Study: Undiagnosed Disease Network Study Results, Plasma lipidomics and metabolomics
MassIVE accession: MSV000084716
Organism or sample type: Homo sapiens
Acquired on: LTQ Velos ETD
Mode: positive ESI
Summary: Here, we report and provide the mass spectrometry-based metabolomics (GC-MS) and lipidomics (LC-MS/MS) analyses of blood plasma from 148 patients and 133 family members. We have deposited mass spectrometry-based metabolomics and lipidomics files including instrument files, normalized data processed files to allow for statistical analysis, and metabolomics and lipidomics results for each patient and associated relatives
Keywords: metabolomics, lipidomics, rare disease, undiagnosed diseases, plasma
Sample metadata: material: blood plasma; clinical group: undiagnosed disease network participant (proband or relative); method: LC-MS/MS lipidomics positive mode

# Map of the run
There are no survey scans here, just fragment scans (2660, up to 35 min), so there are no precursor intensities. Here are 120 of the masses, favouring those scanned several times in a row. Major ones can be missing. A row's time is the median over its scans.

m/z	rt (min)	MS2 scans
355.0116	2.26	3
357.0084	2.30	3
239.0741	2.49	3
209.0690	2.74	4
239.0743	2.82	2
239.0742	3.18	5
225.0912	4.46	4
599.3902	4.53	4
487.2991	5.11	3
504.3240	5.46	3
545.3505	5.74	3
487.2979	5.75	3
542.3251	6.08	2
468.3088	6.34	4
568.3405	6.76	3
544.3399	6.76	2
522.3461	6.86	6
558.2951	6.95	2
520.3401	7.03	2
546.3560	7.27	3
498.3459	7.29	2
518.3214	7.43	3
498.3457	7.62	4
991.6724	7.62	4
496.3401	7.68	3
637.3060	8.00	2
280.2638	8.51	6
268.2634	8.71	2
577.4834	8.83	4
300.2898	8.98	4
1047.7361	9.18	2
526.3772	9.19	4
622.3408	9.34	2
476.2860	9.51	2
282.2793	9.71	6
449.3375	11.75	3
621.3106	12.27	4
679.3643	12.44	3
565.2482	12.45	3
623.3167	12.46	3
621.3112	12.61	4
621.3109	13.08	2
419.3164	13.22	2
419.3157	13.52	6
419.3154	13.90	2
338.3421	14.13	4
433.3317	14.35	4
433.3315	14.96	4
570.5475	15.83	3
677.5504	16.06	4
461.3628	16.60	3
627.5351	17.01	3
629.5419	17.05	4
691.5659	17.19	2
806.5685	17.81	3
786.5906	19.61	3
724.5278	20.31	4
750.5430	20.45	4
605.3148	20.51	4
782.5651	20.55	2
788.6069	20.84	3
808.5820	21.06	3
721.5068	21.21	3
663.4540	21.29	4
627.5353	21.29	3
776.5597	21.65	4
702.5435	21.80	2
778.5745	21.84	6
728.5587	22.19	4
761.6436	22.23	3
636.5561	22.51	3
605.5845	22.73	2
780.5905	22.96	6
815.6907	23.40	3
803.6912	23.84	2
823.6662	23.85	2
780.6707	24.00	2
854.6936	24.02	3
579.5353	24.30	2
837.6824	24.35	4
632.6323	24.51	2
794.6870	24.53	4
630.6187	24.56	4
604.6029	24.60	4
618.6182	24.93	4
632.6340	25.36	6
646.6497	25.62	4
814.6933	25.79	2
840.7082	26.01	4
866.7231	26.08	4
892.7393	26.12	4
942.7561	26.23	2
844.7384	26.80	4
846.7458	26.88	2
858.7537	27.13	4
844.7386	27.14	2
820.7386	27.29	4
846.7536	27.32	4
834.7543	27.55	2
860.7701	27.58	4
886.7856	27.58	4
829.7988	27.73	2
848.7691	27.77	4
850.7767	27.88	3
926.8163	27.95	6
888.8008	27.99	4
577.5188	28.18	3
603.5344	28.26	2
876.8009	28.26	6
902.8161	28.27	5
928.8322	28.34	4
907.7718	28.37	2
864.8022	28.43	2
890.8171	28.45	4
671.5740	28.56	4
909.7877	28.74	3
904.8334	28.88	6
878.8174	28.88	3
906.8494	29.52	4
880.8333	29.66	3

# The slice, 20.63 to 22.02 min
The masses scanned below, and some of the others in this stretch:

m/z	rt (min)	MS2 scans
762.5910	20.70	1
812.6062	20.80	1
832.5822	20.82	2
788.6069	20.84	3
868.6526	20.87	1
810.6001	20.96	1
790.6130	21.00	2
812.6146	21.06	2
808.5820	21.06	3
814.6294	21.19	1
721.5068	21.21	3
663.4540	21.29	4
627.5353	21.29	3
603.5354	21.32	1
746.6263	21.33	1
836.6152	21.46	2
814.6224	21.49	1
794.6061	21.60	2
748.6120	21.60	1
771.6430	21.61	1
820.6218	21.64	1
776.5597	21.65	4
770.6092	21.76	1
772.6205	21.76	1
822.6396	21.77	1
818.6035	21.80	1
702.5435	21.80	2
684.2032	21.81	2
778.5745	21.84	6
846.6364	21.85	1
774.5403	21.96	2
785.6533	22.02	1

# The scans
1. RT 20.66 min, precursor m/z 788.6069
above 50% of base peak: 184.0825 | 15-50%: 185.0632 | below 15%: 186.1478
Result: Tentative composition C44H85NO8P+. The selected precursor is its M+2 isotope peak.

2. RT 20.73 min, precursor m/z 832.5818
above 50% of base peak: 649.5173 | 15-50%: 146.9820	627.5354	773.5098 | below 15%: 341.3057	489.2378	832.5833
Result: Tentatively the lipid PC 38:4 (C46H84NO8P, [M+Na]+). (p = 0.50).
Peak formulas, by exact mass:
832.5833 C46H84NNaO8P+ precursor
773.5098 C43H75NaO8P+
489.2378 C25H39NaO6P+
341.3057 C21H41O3+
146.9820 C2H5NaO4P+

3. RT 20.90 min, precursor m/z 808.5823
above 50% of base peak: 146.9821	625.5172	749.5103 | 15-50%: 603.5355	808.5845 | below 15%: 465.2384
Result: Tentative composition C44H84NNaO8P+. (p = 0.64). Likely class: Glycerophospholipids.
Peak formulas, by exact mass:
808.5845 C44H84NNaO8P+ precursor
749.5103 C41H75NaO8P+
603.5355 C39H71O4+
146.9821 C2H5NaO4P+

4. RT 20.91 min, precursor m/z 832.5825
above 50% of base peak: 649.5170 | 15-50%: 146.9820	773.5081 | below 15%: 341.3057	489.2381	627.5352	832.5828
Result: Tentatively the lipid PC 38:4 (C46H84NO8P, [M+Na]+). (p = 0.50).
Peak formulas, by exact mass:
832.5828 C46H84NNaO8P+ precursor
773.5081 C43H75NaO8P+
489.2381 C25H39NaO6P+
341.3057 C21H41O3+
146.9820 C2H5NaO4P+

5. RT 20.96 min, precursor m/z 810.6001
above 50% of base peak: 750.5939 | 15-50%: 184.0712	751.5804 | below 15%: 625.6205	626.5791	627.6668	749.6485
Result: Ion C46H85NO8P+, likely [M+H]+ of C46H84NO8P; structure open. (p = 0.88).
Peak formulas, by exact mass:
750.5939 C45H83O6P+•

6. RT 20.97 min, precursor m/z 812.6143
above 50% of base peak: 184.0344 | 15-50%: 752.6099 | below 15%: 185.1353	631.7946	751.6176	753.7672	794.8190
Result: Composition C46H87NO8P+; not identified further. A better scan would help confirm this.

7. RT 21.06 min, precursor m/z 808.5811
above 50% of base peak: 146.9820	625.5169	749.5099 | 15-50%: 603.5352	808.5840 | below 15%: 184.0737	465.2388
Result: Tentative composition C44H84NNaO8P+. (p = 0.64). Likely class: Glycerophospholipids.
Peak formulas, by exact mass:
808.5840 C44H84NNaO8P+ precursor
749.5099 C41H75NaO8P+
146.9820 C2H5NaO4P+

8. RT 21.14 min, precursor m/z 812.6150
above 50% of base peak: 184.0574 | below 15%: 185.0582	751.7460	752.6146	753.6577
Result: Composition C46H87NO8P+; not identified further. A better scan would help confirm this.

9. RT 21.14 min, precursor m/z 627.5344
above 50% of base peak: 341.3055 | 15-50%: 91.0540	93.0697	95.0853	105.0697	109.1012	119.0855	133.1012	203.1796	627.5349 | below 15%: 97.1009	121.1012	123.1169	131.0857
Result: Ion C41H71O4+, likely [M+H-H2O]+ of C41H72O5; structure open. (p = 0.95).
Peak formulas, by exact mass:
627.5349 C41H71O4+ precursor
341.3055 C21H41O3+
203.1796 C15H23+
133.1012 C10H13+
131.0857 C10H11+
123.1169 C9H15+
121.1012 C9H13+
119.0855 C9H11+
109.1012 C8H13+
105.0697 C8H9+
97.1009 C7H13+
95.0853 C7H11+
93.0697 C7H9+
91.0540 C7H7+

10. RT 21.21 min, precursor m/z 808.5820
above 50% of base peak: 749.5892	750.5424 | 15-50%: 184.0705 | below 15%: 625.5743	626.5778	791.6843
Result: Tentative composition C44H84NNaO8P+. A better scan would help confirm this.

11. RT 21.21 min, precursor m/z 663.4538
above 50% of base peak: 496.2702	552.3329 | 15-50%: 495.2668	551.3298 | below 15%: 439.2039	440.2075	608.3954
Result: [M+H]+ of C42H63O4P, probably Tris(2,4-di-tert-butylphenyl)phosphate, CC(C)(C)c1ccc(OP(=O)(Oc2ccc(C(C)(C)C)cc2C(C)(C)C)Oc2ccc(C(C)(C)C)cc2C(C)(C)C)c(C(C)(C)C)c1.

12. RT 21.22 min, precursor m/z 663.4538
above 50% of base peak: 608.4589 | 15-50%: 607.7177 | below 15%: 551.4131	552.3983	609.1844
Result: Composition C42H64O4P+; not identified further. A better scan would help confirm this. Some main peaks are unassigned, so the spectrum may be mixed.

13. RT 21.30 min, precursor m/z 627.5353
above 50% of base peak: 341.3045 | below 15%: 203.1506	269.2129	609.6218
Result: Tentative composition C41H71O4+.
Peak formulas, by exact mass:
341.3045 C21H41O3+

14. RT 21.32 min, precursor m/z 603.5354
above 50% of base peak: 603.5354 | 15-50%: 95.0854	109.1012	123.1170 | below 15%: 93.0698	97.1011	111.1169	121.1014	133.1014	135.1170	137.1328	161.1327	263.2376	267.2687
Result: Ion C39H71O4+, likely [M+H-H2O]+ of C39H72O5; structure open. (p = 0.92).
Peak formulas, by exact mass:
603.5354 C39H71O4+ precursor
267.2687 C18H35O+
263.2376 C18H31O+
161.1327 C12H17+
137.1328 C10H17+
135.1170 C10H15+
133.1014 C10H13+
123.1170 C9H15+
121.1014 C9H13+
111.1169 C8H15+
109.1012 C8H13+
97.1011 C7H13+
95.0854 C7H11+
93.0698 C7H9+

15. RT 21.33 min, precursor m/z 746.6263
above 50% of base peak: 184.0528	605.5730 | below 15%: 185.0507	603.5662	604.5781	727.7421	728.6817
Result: Tentative composition C42H86N2O6P+. The selected precursor is its M+1 isotope peak. (p = 0.59)

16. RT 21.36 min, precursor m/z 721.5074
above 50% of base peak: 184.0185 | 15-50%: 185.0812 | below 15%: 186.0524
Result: Tentative composition C38H73O12+. A better scan would help confirm this. Some main peaks are unassigned, so the spectrum may be mixed.

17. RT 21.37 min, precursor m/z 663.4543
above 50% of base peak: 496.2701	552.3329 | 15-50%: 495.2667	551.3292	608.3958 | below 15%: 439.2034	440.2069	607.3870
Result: [M+H]+ of C42H63O4P, probably Tris(2,4-di-tert-butylphenyl)phosphate, CC(C)(C)c1ccc(OP(=O)(Oc2ccc(C(C)(C)C)cc2C(C)(C)C)Oc2ccc(C(C)(C)C)cc2C(C)(C)C)c(C(C)(C)C)c1.

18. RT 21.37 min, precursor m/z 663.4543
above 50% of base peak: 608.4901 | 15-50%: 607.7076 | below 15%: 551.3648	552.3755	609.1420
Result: Composition C42H64O4P+; not identified further. A better scan would help confirm this. Some main peaks are unassigned, so the spectrum may be mixed.

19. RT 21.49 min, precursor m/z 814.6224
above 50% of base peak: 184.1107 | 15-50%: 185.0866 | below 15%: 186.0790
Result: Tentatively the lipid PC 38:3 (C46H86NO8P, [M+H]+). The selected precursor is its M+2 isotope peak. (p = 0.53)

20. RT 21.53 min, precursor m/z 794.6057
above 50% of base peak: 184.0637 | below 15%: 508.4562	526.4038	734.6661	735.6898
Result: Tentative composition C46H85NO7P+.

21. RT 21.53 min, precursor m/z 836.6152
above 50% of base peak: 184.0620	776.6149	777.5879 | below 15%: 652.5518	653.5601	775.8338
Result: Tentative composition C48H87NO8P+. A better scan would help confirm this.

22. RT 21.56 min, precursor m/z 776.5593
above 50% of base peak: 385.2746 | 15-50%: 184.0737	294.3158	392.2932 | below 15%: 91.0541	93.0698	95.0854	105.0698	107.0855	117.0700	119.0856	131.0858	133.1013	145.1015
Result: Composition C45H79NO7P+; not identified further. (p = 1.00). Likely class: Glycerophospholipids.
Peak formulas, by exact mass:
392.2932 C20H43NO4P+
385.2746 C25H37O3+
294.3158 C20H40N+
184.0737 C5H15NO4P+
145.1015 C11H13+
133.1013 C10H13+
131.0858 C10H11+
119.0856 C9H11+
117.0700 C9H9+
107.0855 C8H11+
105.0698 C8H9+
95.0854 C7H11+
93.0698 C7H9+
91.0541 C7H7+

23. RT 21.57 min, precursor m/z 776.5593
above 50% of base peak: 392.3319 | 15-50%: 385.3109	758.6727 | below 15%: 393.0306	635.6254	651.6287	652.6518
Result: Tentative composition C45H79NO7P+. (p = 0.59).
Peak formulas, by exact mass:
392.3319 C28H42N+
385.3109 C26H41O2+

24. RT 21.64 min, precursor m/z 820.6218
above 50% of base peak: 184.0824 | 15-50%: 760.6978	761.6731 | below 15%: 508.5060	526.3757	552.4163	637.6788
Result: Tentative composition C48H87NO7P+. A better scan would help confirm this.

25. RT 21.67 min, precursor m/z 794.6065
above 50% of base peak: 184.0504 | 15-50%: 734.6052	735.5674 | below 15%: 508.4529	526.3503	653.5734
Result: Tentative composition C46H85NO7P+. A better scan would help confirm this. (p = 0.79).
Peak formulas, by exact mass:
735.5674 C44H80O6P+

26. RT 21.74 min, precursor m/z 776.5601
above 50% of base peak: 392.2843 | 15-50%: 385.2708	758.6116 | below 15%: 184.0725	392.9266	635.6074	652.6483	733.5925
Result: Tentative composition C45H79NO7P+. (p = 0.88).
Peak formulas, by exact mass:
385.2708 C18H42O6P+

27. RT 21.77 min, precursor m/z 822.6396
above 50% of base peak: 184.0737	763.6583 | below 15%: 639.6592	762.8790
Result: Level 3: PC O-40:5 | C48H88NO7P | [M+H]+. Sum composition; the individual chains are not resolved.
Peak formulas, by exact mass:
184.0737 C5H15NO4P+

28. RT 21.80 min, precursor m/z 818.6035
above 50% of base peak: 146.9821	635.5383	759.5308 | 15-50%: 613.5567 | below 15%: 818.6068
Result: Ion C46H86NNaO7P+, likely [M+Na]+ of C46H86NO7P; structure open. (p = 0.99).
Peak formulas, by exact mass:
818.6068 C46H86NNaO7P+ precursor
759.5308 C43H77NaO7P+
613.5567 C41H73O3+
146.9821 C2H5NaO4P+

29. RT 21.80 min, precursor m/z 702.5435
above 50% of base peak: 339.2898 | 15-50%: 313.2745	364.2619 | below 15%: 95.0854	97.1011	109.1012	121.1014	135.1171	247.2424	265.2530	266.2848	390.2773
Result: Ion C39H77NO7P+, likely [M+H]+ of C39H76NO7P; structure open. (p = 0.99).
Peak formulas, by exact mass:
364.2619 C18H39NO4P+
339.2898 C21H39O3+
313.2745 C19H37O3+
266.2848 C18H36N+

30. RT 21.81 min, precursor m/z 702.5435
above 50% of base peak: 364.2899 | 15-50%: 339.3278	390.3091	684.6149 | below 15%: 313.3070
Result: Tentative composition C39H77NO7P+. A better scan would help confirm this. (p = 0.85)

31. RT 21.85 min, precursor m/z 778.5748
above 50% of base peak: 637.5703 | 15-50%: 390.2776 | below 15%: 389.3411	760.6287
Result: Tentative composition C45H81NO7P+.
Peak formulas, by exact mass:
637.5703 C40H78O3P+
390.2776 C20H41NO4P+
389.3411 C26H45O2+

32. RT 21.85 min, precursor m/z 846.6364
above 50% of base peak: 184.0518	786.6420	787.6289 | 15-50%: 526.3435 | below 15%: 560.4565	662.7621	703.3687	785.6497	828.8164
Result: Tentative composition C48H90NNaO7P+. Another ion of the same compound would help confirm this.

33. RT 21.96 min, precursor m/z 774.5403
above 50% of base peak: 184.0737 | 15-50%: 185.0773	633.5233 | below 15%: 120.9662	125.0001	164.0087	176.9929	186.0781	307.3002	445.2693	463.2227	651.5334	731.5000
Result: Tentative composition C43H78NNaO7P+. A better scan would help confirm this. (p = 0.71).
Peak formulas, by exact mass:
731.5000 C41H73NaO7P+
463.2227 C23H37NaO6P+
307.3002 C21H39O+
164.0087 C2H8NNaO4P+

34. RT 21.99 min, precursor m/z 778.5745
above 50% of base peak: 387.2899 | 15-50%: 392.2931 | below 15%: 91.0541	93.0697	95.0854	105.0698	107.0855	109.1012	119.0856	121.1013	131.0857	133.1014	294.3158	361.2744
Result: Composition C45H81NO7P+; not identified further. (p = 1.00).
Peak formulas, by exact mass:
392.2931 C20H43NO4P+
387.2899 C25H39O3+
361.2744 C23H37O3+
294.3158 C20H40N+
133.1014 C10H13+
131.0857 C10H11+
121.1013 C9H13+
119.0856 C9H11+
107.0855 C8H11+
105.0698 C8H9+
95.0854 C7H11+
93.0697 C7H9+
91.0541 C7H7+

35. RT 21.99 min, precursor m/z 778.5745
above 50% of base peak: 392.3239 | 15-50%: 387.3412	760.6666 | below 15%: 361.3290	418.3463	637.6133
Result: Tentative composition C45H81NO7P+. A better scan would help confirm this.

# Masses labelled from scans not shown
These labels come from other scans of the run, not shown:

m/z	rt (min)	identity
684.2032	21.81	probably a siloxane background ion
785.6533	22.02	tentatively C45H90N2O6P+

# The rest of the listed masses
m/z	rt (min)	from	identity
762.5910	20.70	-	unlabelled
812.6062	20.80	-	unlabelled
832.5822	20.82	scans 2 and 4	tentatively PC 38:4, C46H84NO8P [M+Na]+
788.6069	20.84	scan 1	perhaps an isotope peak of C44H85NO8P+
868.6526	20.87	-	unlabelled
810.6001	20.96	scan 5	probably C46H84NO8P [M+H]+
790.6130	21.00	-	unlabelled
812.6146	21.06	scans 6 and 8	probably C46H87NO8P+
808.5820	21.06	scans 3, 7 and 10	tentatively C44H84NNaO8P+
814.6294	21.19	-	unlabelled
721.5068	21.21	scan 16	tentatively C38H73O12+ (the spectrum may be mixed)
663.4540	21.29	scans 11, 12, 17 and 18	likely Tris(2,4-di-tert-butylphenyl)phosphate, C42H63O4P [M+H]+, usually a lab contaminant
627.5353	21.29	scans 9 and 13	probably C41H72O5 [M+H-H2O]+
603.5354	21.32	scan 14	probably C39H72O5 [M+H-H2O]+
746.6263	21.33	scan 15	perhaps an isotope peak of C42H86N2O6P+
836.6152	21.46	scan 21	tentatively C48H87NO8P+
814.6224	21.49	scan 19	perhaps an isotope peak of C46H87NO8P+
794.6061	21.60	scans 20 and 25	tentatively C46H85NO7P+
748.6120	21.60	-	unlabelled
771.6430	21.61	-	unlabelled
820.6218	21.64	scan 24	tentatively C48H87NO7P+
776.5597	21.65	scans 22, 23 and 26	C45H79NO7P+
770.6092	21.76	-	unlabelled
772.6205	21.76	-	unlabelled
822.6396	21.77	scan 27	PC O-40:5, C48H88NO7P [M+H]+
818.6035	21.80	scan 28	probably C46H86NO7P [M+Na]+
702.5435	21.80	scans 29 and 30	probably C39H76NO7P [M+H]+
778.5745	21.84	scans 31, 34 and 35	tentatively C45H81NO7P+
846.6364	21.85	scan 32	tentatively C48H90NNaO7P+
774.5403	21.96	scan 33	tentatively C43H78NNaO7P+